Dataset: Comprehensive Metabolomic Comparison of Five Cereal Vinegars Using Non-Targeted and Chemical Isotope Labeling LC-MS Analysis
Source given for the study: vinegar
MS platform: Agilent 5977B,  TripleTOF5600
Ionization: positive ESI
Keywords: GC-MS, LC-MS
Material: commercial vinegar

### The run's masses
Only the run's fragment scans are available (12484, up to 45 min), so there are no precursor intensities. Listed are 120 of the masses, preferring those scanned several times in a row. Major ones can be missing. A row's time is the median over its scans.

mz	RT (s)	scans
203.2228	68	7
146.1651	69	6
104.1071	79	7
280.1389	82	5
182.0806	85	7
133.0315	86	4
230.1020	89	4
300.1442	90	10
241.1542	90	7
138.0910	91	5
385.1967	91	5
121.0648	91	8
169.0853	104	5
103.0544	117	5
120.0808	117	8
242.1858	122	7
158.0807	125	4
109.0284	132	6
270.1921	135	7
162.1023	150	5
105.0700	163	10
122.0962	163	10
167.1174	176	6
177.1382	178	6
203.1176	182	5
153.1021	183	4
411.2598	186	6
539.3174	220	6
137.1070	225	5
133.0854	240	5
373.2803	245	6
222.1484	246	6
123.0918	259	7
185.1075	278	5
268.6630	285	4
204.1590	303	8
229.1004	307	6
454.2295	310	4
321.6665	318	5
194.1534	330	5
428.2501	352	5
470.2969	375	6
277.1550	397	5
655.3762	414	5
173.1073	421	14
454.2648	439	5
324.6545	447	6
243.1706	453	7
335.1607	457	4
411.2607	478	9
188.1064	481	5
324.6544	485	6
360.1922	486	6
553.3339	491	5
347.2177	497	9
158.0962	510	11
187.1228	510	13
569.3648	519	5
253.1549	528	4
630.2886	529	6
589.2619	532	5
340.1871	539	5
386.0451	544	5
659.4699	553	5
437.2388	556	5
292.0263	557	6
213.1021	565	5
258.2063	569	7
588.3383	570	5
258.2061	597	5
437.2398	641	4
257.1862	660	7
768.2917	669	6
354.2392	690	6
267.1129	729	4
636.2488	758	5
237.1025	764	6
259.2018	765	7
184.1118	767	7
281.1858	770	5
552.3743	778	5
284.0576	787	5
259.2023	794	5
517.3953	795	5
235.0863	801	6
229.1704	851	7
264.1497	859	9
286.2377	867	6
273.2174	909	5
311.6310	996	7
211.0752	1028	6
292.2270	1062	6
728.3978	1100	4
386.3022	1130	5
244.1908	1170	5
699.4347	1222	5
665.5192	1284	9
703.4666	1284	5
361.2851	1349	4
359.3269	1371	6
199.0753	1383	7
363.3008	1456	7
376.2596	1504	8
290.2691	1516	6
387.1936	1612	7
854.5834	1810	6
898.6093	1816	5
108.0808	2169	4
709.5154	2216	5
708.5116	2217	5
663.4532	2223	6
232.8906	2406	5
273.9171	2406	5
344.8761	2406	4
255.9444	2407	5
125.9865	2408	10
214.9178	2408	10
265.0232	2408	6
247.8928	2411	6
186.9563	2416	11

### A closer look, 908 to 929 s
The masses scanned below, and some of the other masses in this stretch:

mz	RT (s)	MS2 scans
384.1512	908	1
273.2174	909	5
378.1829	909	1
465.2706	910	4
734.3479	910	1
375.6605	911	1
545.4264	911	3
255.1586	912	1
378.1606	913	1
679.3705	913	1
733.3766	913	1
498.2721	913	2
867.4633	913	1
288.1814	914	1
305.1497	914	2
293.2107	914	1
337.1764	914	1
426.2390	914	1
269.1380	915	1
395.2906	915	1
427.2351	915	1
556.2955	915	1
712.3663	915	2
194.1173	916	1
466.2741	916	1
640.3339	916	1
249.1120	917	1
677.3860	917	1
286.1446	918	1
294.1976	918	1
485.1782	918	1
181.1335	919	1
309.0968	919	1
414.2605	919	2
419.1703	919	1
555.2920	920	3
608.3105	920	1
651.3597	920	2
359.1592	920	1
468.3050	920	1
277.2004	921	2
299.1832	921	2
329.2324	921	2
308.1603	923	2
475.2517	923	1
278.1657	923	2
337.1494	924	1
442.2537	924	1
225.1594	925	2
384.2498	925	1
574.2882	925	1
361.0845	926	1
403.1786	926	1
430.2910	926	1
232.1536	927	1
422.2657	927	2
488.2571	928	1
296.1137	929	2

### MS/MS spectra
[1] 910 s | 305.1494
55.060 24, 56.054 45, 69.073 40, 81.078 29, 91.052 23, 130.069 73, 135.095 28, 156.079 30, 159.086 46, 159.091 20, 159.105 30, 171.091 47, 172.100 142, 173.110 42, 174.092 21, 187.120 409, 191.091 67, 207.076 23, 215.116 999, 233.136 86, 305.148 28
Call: C16H21N2O4+; most likely C16H20N2O4 as [M+H]+. No structure assigned.
Possible structures for C16H20N2O4 [M+H]+ (probability):
CC(=O)c1ccc(N2C=CC(C(=O)OCCO)CC2)c(N)c1 (in silico) (10%)
something else (90%)
Peak formulas, by exact mass:
305.148 C16H21N2O4+ (precursor)
215.116 C13H15N2O+ (loss of C3H6O3)
172.100 C11H12N2+•
171.091 C11H11N2+ (loss of C5H10O4)

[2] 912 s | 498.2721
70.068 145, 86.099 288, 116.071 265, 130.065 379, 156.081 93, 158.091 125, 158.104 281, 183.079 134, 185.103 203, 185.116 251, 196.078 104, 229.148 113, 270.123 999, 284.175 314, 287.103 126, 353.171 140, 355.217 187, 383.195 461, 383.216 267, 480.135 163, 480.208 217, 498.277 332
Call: C26H36N5O5+; most likely C26H35N5O5 as [M+H]+. No structure assigned. Class: Polypeptides. A better scan would help confirm this.
Peak formulas, by exact mass:
498.277 C26H36N5O5+ (precursor)
383.216 C17H29N5O5+•
383.195 C22H27N2O4+ (loss of C4H9N3O)
355.217 C25H27N2+
287.103 C15H15N2O4+
284.175 C17H22N3O+
270.123 C15H16N3O2+
185.103 C7H13N4O2+
158.104 C5H12N5O+
156.081 C11H10N+
130.065 C9H8N+
116.071 C5H10NO2+

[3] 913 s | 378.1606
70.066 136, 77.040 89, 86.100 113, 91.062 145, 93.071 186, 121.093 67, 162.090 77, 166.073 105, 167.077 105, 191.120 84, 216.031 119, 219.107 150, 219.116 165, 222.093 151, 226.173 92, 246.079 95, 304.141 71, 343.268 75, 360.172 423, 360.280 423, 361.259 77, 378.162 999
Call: Low-mass fragments fit 93.071 C7H9+, 70.066 C4H8N+. No formula scored well. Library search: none.

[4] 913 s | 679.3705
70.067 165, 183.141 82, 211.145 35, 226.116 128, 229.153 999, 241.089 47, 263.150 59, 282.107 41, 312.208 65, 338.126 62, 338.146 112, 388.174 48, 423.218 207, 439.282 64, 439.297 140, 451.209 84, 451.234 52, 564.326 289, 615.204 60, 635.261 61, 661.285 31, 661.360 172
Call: Level 4: C40H49F3N2O4 | [M+H]+.
Peak formulas, by exact mass:
661.360 C40H48F3N2O3+ (loss of H2O)
451.234 C28H30F3N2+

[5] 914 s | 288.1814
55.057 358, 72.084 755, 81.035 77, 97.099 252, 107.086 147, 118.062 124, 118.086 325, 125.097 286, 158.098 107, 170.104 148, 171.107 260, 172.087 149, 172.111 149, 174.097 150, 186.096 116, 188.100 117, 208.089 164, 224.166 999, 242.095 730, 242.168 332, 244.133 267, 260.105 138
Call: Neutral losses: CH2O2 + H2O to 224.166. Low-mass fragments fit 125.097 C8H13O+, 118.086 C5H12NO2+, 107.086 C8H11+. No formula scored well. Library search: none.

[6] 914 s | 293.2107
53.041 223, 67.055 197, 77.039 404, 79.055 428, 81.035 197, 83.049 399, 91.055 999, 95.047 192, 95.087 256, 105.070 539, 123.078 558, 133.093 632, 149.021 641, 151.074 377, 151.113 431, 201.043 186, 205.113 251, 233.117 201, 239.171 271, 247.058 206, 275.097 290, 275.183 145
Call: Composition C18H29O3+; not identified further.

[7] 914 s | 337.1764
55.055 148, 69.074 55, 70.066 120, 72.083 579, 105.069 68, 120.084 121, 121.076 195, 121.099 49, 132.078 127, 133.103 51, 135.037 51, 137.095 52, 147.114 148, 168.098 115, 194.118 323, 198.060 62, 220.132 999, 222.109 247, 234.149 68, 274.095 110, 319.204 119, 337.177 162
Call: Ion formula probably C17H25N2O5+. A better scan would help confirm this.
Possible structures for C17H24N2O5 [M+H]+ (probability):
CC(C)CC(NC(=O)C(Cc1ccccc1)NCC(=O)O)C(=O)O (28%)
something else (72%)
Peak formulas, by exact mass:
337.177 C17H25N2O5+ (precursor)
234.149 C14H20NO2+ (loss of C3H5NO3)
220.132 C13H18NO2+ (loss of C4H7NO3)
194.118 C11H16NO2+ (loss of C6H9NO3)
147.114 C6H15N2O2+ (loss of C11H10O3)
137.095 C9H13O+
121.076 C7H9N2+
70.066 C4H8N+
55.055 C4H7+

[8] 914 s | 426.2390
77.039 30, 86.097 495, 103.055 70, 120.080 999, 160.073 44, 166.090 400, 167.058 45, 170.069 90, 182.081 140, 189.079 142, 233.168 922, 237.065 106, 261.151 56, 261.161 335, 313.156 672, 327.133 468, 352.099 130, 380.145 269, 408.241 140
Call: Tentatively Leu-Phe-Phe, CC(C)CC(N)C(=O)NC(Cc1ccccc1)C(=O)NC(Cc1ccccc1)C(=O)O or a related isomer (C24H31N3O4, [M+H]+). Class: Polypeptides.
Possible structures for C24H31N3O4 [M+H]+ (probability):
Leu-Phe-Phe, CC(C)CC(N)C(=O)NC(Cc1ccccc1)C(=O)NC(Cc1ccccc1)C(=O)O (15%)
Phe-Leu-Phe, CC(C)CC(NC(=O)C(N)Cc1ccccc1)C(=O)NC(Cc1ccccc1)C(=O)O (6%)
Ile-Phe-Phe, CCC(C)C(N)C(=O)NC(Cc1ccccc1)C(=O)NC(Cc1ccccc1)C(=O)O (3%)
something else (76%)
Peak formulas, by exact mass:
327.133 C18H19N2O4+ (loss of C6H13N)
313.156 C18H21N2O3+ (loss of C6H11NO)
261.161 C15H21N2O2+ (loss of C9H11NO2)
237.065 C14H9N2O2+ (loss of C10H23NO2)
189.079 C11H11NO2+•
182.081 C9H12NO3+
120.080 C8H10N+
103.055 C8H7+
86.097 C5H12N+

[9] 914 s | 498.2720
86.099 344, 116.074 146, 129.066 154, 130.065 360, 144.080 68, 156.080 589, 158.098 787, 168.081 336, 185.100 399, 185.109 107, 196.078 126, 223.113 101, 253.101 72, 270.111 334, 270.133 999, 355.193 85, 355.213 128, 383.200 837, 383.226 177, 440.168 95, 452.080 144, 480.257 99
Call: C26H36N5O5+; most likely C26H35N5O5 as [M+H]+. No structure assigned. Class: Polypeptides. A better scan would help confirm this.
Peak formulas, by exact mass:
480.257 C26H34N5O4+ (loss of H2O)
383.226 C25H27N4+
383.200 C25H25N3O+•
355.213 C20H27N4O2+ (loss of C6H9NO3)
355.193 C23H23N4+
270.133 C13H20NO5+
253.101 C20H13+
223.113 C16H15O+
168.081 C12H10N+
144.080 C10H10N+
130.065 C9H8N+
129.066 C5H9N2O2+

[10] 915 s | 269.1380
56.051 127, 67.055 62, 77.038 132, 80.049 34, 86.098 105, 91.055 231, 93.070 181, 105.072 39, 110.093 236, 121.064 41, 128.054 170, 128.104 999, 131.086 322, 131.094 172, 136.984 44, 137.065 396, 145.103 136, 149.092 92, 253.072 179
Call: Low-mass fragments fit 131.086 C10H11+, 93.070 C7H9+, 91.055 C7H7+, 67.055 C5H7+. No formula scored well. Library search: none.

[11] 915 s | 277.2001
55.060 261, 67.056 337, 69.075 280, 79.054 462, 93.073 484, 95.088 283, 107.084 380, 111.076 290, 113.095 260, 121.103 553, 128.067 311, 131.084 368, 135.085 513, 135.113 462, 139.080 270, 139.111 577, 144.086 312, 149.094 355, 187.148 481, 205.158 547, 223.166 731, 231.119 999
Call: No formula scored well. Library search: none.

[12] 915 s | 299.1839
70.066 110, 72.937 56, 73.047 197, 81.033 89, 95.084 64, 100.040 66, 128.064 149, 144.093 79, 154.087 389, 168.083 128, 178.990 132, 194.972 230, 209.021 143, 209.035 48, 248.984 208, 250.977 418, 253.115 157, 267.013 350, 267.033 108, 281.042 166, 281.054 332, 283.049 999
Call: Low-mass fragments fit 70.066 C4H8N+. No formula scored well. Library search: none.

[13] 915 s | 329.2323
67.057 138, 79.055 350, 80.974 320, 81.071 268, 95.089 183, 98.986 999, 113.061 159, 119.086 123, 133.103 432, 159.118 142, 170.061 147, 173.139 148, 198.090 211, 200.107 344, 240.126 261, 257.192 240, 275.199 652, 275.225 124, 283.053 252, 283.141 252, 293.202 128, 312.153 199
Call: Ion formula probably C18H33O5+. Much of the strong signal is not assigned to this ion.

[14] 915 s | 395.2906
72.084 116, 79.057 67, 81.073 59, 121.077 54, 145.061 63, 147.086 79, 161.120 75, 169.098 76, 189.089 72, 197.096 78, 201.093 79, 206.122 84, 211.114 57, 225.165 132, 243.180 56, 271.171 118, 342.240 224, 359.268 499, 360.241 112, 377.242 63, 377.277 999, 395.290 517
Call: Ion formula probably C22H39N2O4+. This spectrum alone may not be enough to confirm it.

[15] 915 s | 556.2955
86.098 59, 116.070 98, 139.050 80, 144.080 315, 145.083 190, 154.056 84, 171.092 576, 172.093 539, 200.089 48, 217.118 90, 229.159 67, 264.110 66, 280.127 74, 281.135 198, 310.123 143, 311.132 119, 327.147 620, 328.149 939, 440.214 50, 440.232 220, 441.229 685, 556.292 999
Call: C28H39N6O6+; most likely C28H38N6O6 as [M+H]+. No structure assigned. The selected precursor is its M+1 isotope peak.

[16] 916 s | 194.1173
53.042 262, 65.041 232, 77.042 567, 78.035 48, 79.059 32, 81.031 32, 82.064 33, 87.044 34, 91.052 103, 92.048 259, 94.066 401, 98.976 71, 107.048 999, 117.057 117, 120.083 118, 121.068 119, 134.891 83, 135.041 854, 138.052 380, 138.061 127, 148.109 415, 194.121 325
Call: C11H16NO2+; most likely C11H15NO2 as [M+H]+. No structure assigned. Much of the strong signal is not assigned to this ion.

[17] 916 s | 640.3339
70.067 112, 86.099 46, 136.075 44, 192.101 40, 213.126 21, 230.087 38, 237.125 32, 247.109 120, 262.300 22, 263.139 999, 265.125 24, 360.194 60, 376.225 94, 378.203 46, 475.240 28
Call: C33H46N5O8+; most likely C33H45N5O8 as [M+H]+. No structure assigned.
Peak formulas, by exact mass:
378.203 C19H28N3O5+
263.139 C14H19N2O3+
247.109 C13H15N2O3+
192.101 C11H14NO2+
136.075 C8H10NO+

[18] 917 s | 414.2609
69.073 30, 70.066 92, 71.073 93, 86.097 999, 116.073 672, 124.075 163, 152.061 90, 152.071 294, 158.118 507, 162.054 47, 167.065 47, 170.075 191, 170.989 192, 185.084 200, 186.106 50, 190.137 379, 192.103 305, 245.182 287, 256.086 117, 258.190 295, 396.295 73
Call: Low-mass fragments fit 86.097 C5H12N+, 70.066 C4H8N+. No formula scored well. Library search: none.

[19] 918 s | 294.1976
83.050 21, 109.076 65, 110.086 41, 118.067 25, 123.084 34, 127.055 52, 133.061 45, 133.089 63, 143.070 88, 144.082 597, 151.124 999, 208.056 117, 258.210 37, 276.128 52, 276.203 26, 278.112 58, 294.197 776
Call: Low-mass fragments fit 144.082 C10H10N+, 127.055 C10H7+, 109.076 C6H9N2+. Tentative formulas, best first: C19H24N3+, score 0.20. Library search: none.

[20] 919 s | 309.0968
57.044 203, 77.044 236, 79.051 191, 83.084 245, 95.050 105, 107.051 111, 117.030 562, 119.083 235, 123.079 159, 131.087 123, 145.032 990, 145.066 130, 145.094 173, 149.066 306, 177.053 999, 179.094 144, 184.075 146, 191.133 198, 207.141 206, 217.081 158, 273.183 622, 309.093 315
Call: Low-mass fragments fit 95.050 C6H7O+, 57.044 C2H5N2+. No formula scored well. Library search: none.

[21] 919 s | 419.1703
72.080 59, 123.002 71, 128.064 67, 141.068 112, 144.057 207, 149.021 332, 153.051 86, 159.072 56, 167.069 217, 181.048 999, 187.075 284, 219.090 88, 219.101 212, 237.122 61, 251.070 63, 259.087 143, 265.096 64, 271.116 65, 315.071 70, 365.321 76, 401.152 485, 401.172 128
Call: Ion formula probably C22H27O8+.

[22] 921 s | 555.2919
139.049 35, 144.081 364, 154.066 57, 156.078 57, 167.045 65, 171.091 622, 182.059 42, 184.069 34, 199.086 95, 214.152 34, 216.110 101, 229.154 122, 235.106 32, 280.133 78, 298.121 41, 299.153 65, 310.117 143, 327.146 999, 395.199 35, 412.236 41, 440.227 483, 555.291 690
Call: C28H39N6O6+; most likely C28H38N6O6 as [M+H]+. No structure assigned.
Peak formulas, by exact mass:
555.291 C28H39N6O6+ (precursor)
440.227 C23H30N5O4+ (loss of C5H9NO2)
327.146 C17H19N4O3+
299.153 C21H19N2+
280.133 C18H18NO2+
229.154 C11H21N2O3+
216.110 C7H14N5O3+
199.086 C12H11N2O+
171.091 C11H11N2+
167.045 C7H7N2O3+
154.066 C11H8N+
144.081 C10H10N+

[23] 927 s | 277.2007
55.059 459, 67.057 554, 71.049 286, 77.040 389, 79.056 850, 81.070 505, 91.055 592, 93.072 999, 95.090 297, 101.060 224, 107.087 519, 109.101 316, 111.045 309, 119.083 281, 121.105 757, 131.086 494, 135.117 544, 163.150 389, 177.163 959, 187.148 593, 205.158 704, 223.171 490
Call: Low-mass fragments fit 135.117 C10H15+, 131.086 C10H11+, 91.055 C7H7+. No formula scored well. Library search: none.

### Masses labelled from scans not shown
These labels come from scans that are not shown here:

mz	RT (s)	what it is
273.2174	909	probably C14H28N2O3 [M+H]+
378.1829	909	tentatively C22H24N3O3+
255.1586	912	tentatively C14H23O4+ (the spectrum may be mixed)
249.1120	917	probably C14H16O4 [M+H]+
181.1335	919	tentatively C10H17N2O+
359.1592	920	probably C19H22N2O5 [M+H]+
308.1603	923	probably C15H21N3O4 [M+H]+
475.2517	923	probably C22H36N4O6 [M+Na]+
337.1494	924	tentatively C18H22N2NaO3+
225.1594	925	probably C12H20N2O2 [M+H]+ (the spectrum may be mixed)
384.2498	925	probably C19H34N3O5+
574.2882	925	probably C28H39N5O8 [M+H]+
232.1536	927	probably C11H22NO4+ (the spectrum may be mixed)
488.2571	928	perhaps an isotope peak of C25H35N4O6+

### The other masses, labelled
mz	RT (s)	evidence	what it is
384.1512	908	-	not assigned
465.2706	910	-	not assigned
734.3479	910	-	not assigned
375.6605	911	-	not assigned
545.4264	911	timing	probably [2M+H]+ of the molecule that gives 273.2174 (C14H28N2O3)
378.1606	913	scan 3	not assigned
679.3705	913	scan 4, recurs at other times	probably C40H49F3N2O4 [M+H]+ (perhaps background, or a peak's tail)
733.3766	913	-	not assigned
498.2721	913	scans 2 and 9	probably C26H35N5O5 [M+H]+
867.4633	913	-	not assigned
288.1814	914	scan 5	not assigned
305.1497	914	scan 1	probably C16H20N2O4 [M+H]+
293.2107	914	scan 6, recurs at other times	probably C18H29O3+ (perhaps background, or a peak's tail)
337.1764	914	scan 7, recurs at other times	tentatively C17H25N2O5+ (perhaps background, or a peak's tail)
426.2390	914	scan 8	tentatively Leu-Phe-Phe or an isomer, C24H31N3O4 [M+H]+
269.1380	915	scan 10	not assigned
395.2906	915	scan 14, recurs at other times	tentatively C22H39N2O4+ (perhaps background, or a peak's tail)
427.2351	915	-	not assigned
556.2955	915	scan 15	perhaps an isotope peak of C28H39N6O6+
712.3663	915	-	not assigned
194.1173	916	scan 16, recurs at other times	probably C11H15NO2 [M+H]+ (the spectrum may be mixed) (perhaps background, or a peak's tail)
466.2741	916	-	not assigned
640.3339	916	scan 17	probably C33H45N5O8 [M+H]+
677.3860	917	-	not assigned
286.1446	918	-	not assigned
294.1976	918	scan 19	not assigned
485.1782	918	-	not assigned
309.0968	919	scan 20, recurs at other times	not assigned (perhaps background, or a peak's tail)
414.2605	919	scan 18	not assigned
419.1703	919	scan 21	tentatively C22H27O8+
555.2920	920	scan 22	probably C28H38N6O6 [M+H]+
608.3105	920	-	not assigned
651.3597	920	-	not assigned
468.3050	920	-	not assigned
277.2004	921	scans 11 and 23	not assigned
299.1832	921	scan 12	not assigned
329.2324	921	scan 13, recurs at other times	tentatively C18H33O5+ (the spectrum may be mixed) (perhaps background, or a peak's tail)
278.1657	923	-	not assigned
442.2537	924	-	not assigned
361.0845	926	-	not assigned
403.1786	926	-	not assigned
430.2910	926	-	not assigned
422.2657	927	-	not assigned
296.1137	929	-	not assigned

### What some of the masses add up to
- At 909 s, 2 masses probably come from one molecule, C14H28N2O3: 273.2174 [M+H]+ and 545.4264 [2M+H]+.